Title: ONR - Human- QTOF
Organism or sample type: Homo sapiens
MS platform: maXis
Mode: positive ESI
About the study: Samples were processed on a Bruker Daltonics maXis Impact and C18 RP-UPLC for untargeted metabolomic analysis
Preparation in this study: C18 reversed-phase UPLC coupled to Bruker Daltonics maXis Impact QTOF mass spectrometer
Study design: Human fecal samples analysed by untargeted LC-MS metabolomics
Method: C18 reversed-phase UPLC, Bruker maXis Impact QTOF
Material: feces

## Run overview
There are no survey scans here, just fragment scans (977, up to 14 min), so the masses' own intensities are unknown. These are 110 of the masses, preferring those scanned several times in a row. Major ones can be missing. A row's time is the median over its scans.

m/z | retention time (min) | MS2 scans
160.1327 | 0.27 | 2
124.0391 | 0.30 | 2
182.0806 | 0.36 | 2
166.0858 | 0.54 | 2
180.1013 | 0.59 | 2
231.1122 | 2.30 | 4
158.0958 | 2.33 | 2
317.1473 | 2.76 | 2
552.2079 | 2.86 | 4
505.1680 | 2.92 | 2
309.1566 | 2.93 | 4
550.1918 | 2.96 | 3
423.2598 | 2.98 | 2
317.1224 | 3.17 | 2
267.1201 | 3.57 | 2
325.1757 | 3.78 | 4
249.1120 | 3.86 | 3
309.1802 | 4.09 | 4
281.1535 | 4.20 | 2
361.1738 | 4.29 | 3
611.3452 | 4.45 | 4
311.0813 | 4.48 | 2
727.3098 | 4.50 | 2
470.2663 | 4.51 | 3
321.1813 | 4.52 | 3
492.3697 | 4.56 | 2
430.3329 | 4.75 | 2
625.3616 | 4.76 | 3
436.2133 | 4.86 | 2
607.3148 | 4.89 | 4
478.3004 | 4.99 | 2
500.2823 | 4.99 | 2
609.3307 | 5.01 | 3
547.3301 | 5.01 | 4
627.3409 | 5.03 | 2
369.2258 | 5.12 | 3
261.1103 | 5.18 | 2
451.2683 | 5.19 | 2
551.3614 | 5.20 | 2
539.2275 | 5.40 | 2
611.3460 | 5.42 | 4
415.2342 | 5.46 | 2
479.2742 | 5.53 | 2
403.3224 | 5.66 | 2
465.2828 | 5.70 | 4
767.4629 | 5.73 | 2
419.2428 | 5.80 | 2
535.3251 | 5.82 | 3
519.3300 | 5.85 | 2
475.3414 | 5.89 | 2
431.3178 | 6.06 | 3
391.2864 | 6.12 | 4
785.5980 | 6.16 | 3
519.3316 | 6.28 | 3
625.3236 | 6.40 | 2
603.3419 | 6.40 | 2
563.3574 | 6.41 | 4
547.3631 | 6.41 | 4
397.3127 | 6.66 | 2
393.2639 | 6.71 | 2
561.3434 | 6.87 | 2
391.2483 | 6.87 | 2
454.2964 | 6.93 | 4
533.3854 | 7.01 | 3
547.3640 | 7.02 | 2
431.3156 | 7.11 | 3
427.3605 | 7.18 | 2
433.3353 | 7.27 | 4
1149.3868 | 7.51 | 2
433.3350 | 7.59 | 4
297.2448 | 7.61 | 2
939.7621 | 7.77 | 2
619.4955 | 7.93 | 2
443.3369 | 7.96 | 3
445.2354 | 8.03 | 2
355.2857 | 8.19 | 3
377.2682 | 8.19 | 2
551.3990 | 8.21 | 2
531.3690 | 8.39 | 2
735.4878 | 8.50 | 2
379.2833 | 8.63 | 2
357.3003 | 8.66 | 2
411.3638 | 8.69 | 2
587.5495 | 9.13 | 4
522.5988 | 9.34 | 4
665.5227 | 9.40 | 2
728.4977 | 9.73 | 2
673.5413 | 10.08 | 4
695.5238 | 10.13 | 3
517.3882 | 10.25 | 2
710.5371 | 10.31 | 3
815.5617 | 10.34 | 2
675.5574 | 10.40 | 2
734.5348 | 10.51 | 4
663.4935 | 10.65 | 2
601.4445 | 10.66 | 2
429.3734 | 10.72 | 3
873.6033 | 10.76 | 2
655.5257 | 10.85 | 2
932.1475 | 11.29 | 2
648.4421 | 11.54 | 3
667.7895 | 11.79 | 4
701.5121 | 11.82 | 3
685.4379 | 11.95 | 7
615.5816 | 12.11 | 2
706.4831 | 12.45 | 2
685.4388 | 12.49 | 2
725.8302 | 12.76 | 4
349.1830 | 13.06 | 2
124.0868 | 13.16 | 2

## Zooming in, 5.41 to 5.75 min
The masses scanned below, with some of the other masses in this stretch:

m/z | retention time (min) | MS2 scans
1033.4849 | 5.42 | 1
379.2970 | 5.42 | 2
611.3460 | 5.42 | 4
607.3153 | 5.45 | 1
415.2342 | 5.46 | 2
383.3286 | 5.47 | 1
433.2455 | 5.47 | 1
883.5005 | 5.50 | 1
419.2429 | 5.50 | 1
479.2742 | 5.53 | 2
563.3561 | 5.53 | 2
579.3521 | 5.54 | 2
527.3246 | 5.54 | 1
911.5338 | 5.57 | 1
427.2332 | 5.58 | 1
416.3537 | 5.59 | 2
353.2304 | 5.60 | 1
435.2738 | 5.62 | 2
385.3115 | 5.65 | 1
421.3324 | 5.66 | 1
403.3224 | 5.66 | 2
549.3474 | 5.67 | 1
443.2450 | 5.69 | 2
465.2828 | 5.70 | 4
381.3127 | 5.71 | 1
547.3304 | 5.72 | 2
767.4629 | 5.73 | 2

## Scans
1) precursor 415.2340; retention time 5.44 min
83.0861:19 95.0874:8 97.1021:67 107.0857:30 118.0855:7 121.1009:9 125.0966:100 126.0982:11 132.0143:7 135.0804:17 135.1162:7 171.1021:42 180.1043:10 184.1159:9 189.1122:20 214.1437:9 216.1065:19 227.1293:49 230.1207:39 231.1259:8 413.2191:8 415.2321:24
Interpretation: The ion is C21H35O8+. This scan alone may not settle the call. Confidence 0.91.
Fragment ions: 415.2321 = C21H35O8+ precursor | 227.1293 = C12H19O4+ | 189.1122 = C9H17O4+ | 171.1021 = C9H15O3+ | 135.1162 = C10H15+ | 135.0804 = C9H11O+ | 125.0966 = C8H13O+ | 121.1009 = C9H13+ | 107.0857 = C8H11+ | 97.1021 = C7H13+ | 95.0874 = C7H11+ | 83.0861 = C6H11+

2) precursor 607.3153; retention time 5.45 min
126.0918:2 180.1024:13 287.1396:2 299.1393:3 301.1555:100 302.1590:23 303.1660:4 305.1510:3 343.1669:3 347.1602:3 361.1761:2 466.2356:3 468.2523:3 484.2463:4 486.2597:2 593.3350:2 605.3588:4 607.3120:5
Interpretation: Ion C33H43N4O7+, likely [M+H]+ of C33H42N4O7; structure open. Confidence 0.79. Class: Tetrapyrroles and derivatives.
Fragment ions: 607.3120 = C33H43N4O7+ precursor | 303.1660 = C12H23N4O5+ | 301.1555 = C17H21N2O3+ | 180.1024 = C10H14NO2+
Chance of each structure for C33H42N4O7 [M+H]+: 0.08 C=CC1=C(C)C(Cc2[nH]c(Cc3[nH]c(C=C4NC(=O)C(C)C4CCO)c(C)c3CCC(=O)O)c(CCC(=O)O)c2C)NC1=O | 0.05 CC=C1C(=O)NC(Cc2[nH]c(Cc3[nH]c(C=C4NC(=O)C(C)C4CC)c(C)c3CCC(=O)O)c(CCC(=O)O)c2C)C1=CO | 0.03 C=CC1=C(C)C(Cc2[nH]c(Cc3[nH]c(CC4NC(=O)C(C)=C4C(C)O)c(C)c3CCC(=O)O)c(CCC(=O)O)c2C)NC1=O (in silico) | 0.84 other

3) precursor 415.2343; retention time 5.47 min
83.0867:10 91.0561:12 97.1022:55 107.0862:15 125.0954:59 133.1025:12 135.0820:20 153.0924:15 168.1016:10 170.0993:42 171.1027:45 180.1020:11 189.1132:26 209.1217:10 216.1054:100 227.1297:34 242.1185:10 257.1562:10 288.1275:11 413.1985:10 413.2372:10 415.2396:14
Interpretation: The ion is C21H35O8+. This scan alone may not settle the call. Confidence 0.92.
Fragment ions: 227.1297 = C12H19O4+ | 189.1132 = C9H17O4+ | 171.1027 = C9H15O3+ | 153.0924 = C9H13O2+ | 135.0820 = C9H11O+ | 133.1025 = C10H13+ | 125.0954 = C8H13O+ | 107.0862 = C8H11+ | 97.1022 = C7H13+ | 91.0561 = C7H7+ | 83.0867 = C6H11+

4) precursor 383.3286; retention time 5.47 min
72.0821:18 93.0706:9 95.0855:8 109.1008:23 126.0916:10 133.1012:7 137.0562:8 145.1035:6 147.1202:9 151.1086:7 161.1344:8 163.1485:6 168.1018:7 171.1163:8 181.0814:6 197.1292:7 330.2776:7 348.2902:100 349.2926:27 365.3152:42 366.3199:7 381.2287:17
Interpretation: Ion C22H43N2O3+, likely [M+H]+ of C22H42N2O3; structure open. Confidence 0.79.
Fragment ions: 365.3152 = C22H41N2O2+ loss of H2O | 348.2902 = C22H38NO2+ loss of H2O + NH3 | 330.2776 = C22H36NO+ loss of 2 H2O + NH3 | 197.1292 = C10H17N2O2+ | 171.1163 = C13H15+ | 168.1018 = C9H14NO2+ | 163.1485 = C12H19+ | 161.1344 = C12H17+ | 151.1086 = C5H15N2O3+ | 145.1035 = C11H13+ | 133.1012 = C10H13+ | 126.0916 = C7H12NO+ | 109.1008 = C8H13+ | 95.0855 = C7H11+ | 93.0706 = C7H9+ | 72.0821 = C4H10N+

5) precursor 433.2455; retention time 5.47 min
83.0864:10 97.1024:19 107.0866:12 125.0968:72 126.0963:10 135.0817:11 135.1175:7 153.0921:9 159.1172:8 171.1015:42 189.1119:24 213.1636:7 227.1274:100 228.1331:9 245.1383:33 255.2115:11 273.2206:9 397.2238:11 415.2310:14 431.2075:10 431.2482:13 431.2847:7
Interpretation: Ion formula probably C21H37O9+.
Fragment ions: 415.2310 = C21H35O8+ loss of H2O | 397.2238 = C21H33O7+ loss of 2 H2O | 273.2206 = C19H29O+ | 255.2115 = C19H27+ | 245.1383 = C12H21O5+ | 227.1274 = C12H19O4+ | 213.1636 = C16H21+ | 189.1119 = C9H17O4+ | 171.1015 = C9H15O3+ | 159.1172 = C12H15+ | 153.0921 = C9H13O2+ | 135.1175 = C10H15+ | 135.0817 = C9H11O+ | 125.0968 = C8H13O+ | 107.0866 = C8H11+ | 97.1024 = C7H13+ | 83.0864 = C6H11+

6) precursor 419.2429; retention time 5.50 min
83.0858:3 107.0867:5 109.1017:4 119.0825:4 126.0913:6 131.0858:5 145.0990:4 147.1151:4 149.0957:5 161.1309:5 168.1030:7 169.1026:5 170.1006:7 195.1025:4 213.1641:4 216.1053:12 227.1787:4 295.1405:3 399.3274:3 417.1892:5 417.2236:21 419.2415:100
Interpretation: By mass alone: 107.0867 C8H11+, 83.0858 C6H11+.

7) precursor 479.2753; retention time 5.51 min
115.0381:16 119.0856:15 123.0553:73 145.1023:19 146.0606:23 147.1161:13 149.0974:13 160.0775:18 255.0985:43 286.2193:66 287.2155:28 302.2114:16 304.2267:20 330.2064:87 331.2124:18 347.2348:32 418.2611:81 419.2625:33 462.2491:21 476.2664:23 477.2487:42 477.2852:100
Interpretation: Losses from the precursor: NH3 to 462.2491, C5H8O4 to 347.2348.

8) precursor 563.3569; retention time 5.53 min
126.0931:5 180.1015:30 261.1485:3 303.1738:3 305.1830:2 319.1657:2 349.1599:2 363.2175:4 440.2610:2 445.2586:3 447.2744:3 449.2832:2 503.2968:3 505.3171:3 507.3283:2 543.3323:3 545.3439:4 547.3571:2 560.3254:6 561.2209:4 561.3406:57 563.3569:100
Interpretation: Ion formula probably C30H52NaO8+. This scan alone may not settle the call.

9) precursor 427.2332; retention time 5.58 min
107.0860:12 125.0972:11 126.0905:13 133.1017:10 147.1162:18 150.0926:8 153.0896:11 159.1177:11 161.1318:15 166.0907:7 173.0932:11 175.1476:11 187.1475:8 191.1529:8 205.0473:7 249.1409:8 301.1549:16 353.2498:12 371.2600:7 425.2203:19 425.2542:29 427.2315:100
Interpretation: Not annotated.

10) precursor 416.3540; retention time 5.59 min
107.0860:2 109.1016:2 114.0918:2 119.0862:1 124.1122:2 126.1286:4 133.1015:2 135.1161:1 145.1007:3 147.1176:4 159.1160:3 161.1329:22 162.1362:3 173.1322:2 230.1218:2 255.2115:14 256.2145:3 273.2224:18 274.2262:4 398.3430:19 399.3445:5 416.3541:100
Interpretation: C27H45NO2, [M+H]+: Tomatidine or an isomer (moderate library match). CC1CCC2(NC1)OC1CC3C4CCC5CC(O)CCC5(C)C4CCC3(C)C1C2C.
Fragment ions: 416.3541 = C27H46NO2+ precursor | 398.3430 = C27H44NO+ loss of H2O | 273.2224 = C19H29O+ | 255.2115 = C19H27+ | 161.1329 = C12H17+ | 159.1160 = C12H15+ | 147.1176 = C11H15+ | 145.1007 = C11H13+ | 135.1161 = C10H15+ | 126.1286 = C8H16N+ | 124.1122 = C8H14N+ | 114.0918 = C6H12NO+ | 107.0860 = C8H11+

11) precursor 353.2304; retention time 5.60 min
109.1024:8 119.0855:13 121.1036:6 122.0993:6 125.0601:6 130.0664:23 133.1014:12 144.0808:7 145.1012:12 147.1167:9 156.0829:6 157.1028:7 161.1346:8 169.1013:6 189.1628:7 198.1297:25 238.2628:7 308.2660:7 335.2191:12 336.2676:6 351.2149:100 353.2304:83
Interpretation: Ion formula probably C18H34NaO5+. This scan alone may not settle the call.

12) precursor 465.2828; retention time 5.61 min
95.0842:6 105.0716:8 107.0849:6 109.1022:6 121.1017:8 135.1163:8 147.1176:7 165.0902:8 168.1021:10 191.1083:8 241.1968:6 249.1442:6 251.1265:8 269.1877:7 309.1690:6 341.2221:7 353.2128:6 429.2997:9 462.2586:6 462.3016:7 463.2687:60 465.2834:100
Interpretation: Formula candidates: C21H41N2O9+, score 0.10. By mass alone: 109.1022 C8H13+.

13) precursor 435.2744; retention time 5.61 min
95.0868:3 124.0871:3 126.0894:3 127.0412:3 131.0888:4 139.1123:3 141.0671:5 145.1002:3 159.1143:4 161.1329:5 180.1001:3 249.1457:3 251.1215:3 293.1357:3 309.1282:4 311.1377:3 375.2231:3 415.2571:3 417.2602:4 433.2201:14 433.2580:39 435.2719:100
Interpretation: Ion formula probably C23H40NaO6+. This scan alone may not settle the call.

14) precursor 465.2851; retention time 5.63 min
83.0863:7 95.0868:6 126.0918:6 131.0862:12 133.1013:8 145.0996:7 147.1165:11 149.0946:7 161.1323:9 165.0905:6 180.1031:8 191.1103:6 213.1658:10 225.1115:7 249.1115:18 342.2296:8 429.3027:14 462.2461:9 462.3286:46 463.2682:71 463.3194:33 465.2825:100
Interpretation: By mass alone: 95.0868 C7H11+, 83.0863 C6H11+.

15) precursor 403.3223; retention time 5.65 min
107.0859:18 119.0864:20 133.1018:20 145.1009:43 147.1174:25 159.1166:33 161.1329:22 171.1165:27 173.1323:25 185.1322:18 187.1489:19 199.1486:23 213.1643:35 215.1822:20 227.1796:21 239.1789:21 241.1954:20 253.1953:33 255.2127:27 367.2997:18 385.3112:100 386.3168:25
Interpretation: [M+H-2H2O]+ of C26H46O5; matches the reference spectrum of CC(CCC(O)CCO)C1CCC2C3C(O)CC4CC(O)CCC4(C)C3CC(O)C12C.
Fragment ions: 385.3112 = C26H41O2+ loss of H2O | 367.2997 = C26H39O+ loss of 2 H2O | 255.2127 = C19H27+ | 241.1954 = C18H25+ | 227.1796 = C17H23+ | 215.1822 = C16H23+ | 213.1643 = C16H21+ | 199.1486 = C15H19+ | 187.1489 = C14H19+ | 185.1322 = C14H17+ | 173.1323 = C13H17+ | 171.1165 = C13H15+ | 161.1329 = C12H17+ | 159.1166 = C12H15+ | 147.1174 = C11H15+ | 145.1009 = C11H13+ | 133.1018 = C10H13+ | 119.0864 = C9H11+ | 107.0859 = C8H11+

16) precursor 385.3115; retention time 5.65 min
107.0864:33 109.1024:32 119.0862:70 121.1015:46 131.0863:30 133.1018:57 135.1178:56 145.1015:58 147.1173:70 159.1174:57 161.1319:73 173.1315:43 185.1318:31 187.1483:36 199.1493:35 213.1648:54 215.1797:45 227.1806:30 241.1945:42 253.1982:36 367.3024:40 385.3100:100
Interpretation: The ion is C26H41O2+. Confidence 1.00. Class: Steroids and steroid derivatives.
Fragment ions: 385.3100 = C26H41O2+ precursor | 367.3024 = C26H39O+ loss of H2O | 253.1982 = C19H25+ | 241.1945 = C18H25+ | 227.1806 = C17H23+ | 215.1797 = C16H23+ | 213.1648 = C16H21+ | 199.1493 = C15H19+ | 187.1483 = C14H19+ | 185.1318 = C14H17+ | 173.1315 = C13H17+ | 161.1319 = C12H17+ | 159.1174 = C12H15+ | 147.1173 = C11H15+ | 145.1015 = C11H13+ | 135.1178 = C10H15+ | 133.1018 = C10H13+ | 131.0863 = C10H11+ | 121.1015 = C9H13+ | 119.0862 = C9H11+ | 109.1024 = C8H13+ | 107.0864 = C8H11+

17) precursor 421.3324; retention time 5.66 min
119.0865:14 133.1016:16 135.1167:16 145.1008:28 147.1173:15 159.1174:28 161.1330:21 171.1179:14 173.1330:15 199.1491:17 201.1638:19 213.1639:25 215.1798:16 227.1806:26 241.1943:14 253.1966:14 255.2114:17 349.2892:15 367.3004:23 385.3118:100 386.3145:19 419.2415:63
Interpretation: Comes out with scan 15, and together they fit one molecule, C26H46O5, as [M+H-2H2O]+ there and [M+H-H2O]+ here. That would make the ion C26H45O4+.
Fragment ions: 385.3118 = C26H41O2+ loss of 2 H2O | 367.3004 = C26H39O+ loss of 3 H2O | 349.2892 = C26H37+ | 227.1806 = C17H23+ | 215.1798 = C16H23+ | 213.1639 = C16H21+ | 201.1638 = C15H21+ | 199.1491 = C15H19+ | 173.1330 = C13H17+ | 171.1179 = C13H15+ | 161.1330 = C12H17+ | 159.1174 = C12H15+ | 147.1173 = C11H15+ | 145.1008 = C11H13+ | 135.1167 = C10H15+ | 133.1016 = C10H13+ | 119.0865 = C9H11+

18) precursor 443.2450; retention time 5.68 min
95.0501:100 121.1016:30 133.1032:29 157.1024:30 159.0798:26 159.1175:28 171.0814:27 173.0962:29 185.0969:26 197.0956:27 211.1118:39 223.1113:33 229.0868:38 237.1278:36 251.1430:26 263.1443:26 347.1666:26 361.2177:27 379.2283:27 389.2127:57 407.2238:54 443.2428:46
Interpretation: Ion C26H35O6+, likely [M+H]+ of C26H34O6; structure open. Confidence 0.71.
Fragment ions: 443.2428 = C26H35O6+ precursor | 407.2238 = C26H31O4+ loss of 2 H2O | 389.2127 = C26H29O3+ loss of 3 H2O | 379.2283 = C25H31O3+ loss of CH2O2 + H2O | 361.2177 = C25H29O2+ | 347.1666 = C23H23O3+ | 263.1443 = C19H19O+ | 251.1430 = C18H19O+ | 237.1278 = C17H17O+ | 229.0868 = C14H13O3+ | 223.1113 = C16H15O+ | 211.1118 = C15H15O+ | 197.0956 = C14H13O+ | 185.0969 = C13H13O+ | 173.0962 = C12H13O+ | 171.0814 = C12H11O+ | 159.1175 = C12H15+ | 159.0798 = C11H11O+ | 157.1024 = C12H13+ | 133.1032 = C10H13+ | 121.1016 = C9H13+ | 95.0501 = C6H7O+
Chance of each structure for C26H34O6 [M+H]+: 0.18 CC12C(=O)CC3C(C)(C1=CCC2c1ccoc1)C(O)C1OCC2(C)C(O)CC(O)C3(C)C12 | 0.03 CC12CCC3C(C)(C(=O)CC4C(C)(C)C(O)CC(O)C34C)C1=CC(=O)OC2c1ccoc1 (in silico) | 0.79 other

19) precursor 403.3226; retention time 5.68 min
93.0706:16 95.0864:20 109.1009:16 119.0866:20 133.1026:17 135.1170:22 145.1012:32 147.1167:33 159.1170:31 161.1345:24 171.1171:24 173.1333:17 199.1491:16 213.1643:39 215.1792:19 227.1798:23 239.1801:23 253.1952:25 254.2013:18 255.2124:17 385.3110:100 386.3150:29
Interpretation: Ion C26H43O3+, likely [M+H-2H2O]+ of C26H46O5; structure open. Confidence 0.91.
Fragment ions: 385.3110 = C26H41O2+ loss of H2O | 255.2124 = C19H27+ | 227.1798 = C17H23+ | 215.1792 = C16H23+ | 213.1643 = C16H21+ | 199.1491 = C15H19+ | 173.1333 = C13H17+ | 171.1171 = C13H15+ | 161.1345 = C12H17+ | 159.1170 = C12H15+ | 147.1167 = C11H15+ | 145.1012 = C11H13+ | 135.1170 = C10H15+ | 133.1026 = C10H13+ | 119.0866 = C9H11+ | 109.1009 = C8H13+ | 95.0864 = C7H11+ | 93.0706 = C7H9+
Chance of each structure for C26H46O5 [M+H-2H2O]+: 0.15 CC(CCC(O)CCO)C1CCC2C3C(O)CC4CC(O)CCC4(C)C3CC(O)C12C | 0.13 CC(CCCC(O)CO)C1CCC2C3C(O)CC4CC(O)CCC4(C)C3CC(O)C12C (in silico) | 0.09 CC(O)C(O)CCC(C)C1CCC2C3C(O)CC4CC(O)CCC4(C)C3CC(O)C12C | 0.63 other

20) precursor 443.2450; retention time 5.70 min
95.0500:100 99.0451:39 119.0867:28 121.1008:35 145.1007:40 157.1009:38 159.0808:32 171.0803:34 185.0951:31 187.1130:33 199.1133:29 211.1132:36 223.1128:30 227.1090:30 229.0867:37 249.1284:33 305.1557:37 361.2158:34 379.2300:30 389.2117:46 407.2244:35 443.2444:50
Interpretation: The ion is C26H35O6+. Confidence 0.98.
Fragment ions: 443.2444 = C26H35O6+ precursor | 407.2244 = C26H31O4+ loss of 2 H2O | 389.2117 = C26H29O3+ loss of 3 H2O | 379.2300 = C25H31O3+ loss of CH2O2 + H2O | 361.2158 = C25H29O2+ | 249.1284 = C18H17O+ | 229.0867 = C14H13O3+ | 227.1090 = C15H15O2+ | 223.1128 = C16H15O+ | 211.1132 = C15H15O+ | 199.1133 = C14H15O+ | 187.1130 = C13H15O+ | 185.0951 = C13H13O+ | 171.0803 = C12H11O+ | 159.0808 = C11H11O+ | 157.1009 = C12H13+ | 145.1007 = C11H13+ | 121.1008 = C9H13+ | 119.0867 = C9H11+ | 99.0451 = C5H7O2+ | 95.0500 = C6H7O+

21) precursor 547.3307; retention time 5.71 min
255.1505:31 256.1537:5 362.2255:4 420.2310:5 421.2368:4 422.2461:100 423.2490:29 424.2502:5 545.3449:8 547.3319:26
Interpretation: Ion C32H43N4O4+, likely [M+H]+ of C32H42N4O4; structure open. Confidence 0.80. Class: Tetrapyrroles and derivatives.
Fragment ions: 547.3319 = C32H43N4O4+ precursor | 362.2255 = C23H28N3O+ | 255.1505 = C16H19N2O+

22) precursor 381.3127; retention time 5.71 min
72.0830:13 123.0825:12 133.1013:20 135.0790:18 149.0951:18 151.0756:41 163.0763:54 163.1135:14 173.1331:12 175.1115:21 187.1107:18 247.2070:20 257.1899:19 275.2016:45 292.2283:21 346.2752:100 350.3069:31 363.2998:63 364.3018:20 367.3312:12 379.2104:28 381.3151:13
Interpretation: Ion formula probably C27H41O+. Possibly formed in the source.

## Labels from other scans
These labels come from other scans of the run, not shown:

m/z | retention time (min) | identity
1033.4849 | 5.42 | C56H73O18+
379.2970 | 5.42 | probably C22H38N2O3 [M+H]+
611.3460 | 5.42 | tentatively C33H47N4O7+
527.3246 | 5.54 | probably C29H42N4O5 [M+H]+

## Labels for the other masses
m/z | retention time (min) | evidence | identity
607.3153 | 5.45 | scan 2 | probably C33H42N4O7 [M+H]+
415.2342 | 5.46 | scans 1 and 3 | probably C21H35O8+
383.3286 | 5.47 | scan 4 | probably C22H42N2O3 [M+H]+
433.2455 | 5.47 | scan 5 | tentatively C21H37O9+
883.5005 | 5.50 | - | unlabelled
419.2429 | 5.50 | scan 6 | unlabelled
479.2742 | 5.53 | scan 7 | unlabelled
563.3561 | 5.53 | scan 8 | tentatively C30H52NaO8+
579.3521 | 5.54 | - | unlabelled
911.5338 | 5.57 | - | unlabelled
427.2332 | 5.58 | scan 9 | unlabelled
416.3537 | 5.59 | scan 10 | tentatively Tomatidine or an isomer, C27H45NO2 [M+H]+
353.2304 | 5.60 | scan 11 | tentatively C18H34NaO5+
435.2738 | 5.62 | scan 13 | tentatively C23H40NaO6+
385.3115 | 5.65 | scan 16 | C26H41O2+
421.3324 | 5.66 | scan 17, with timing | probably [M+H-H2O]+ of the molecule that gives 403.3224 (C26H46O5)
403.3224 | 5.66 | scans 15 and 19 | putatively CC(CCC(O)CCO)C1CCC2C3C(O)CC4CC(O)CCC4(C)C3CC(O)C12C, C26H46O5 [M+H-2H2O]+
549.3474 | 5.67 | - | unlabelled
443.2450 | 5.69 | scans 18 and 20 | probably C26H34O6 [M+H]+
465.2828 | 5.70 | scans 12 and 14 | unlabelled
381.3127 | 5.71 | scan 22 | tentatively C27H41O+
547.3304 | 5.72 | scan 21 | probably C32H42N4O4 [M+H]+
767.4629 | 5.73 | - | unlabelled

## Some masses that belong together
- At 5.66 min, 2 masses probably come from one molecule, putatively CC(CCC(O)CCO)C1CCC2C3C(O)CC4CC(O)CCC4(C)C3CC(O)C12C (C26H46O5): 403.3224 [M+H-2H2O]+ and 421.3324 [M+H-H2O]+.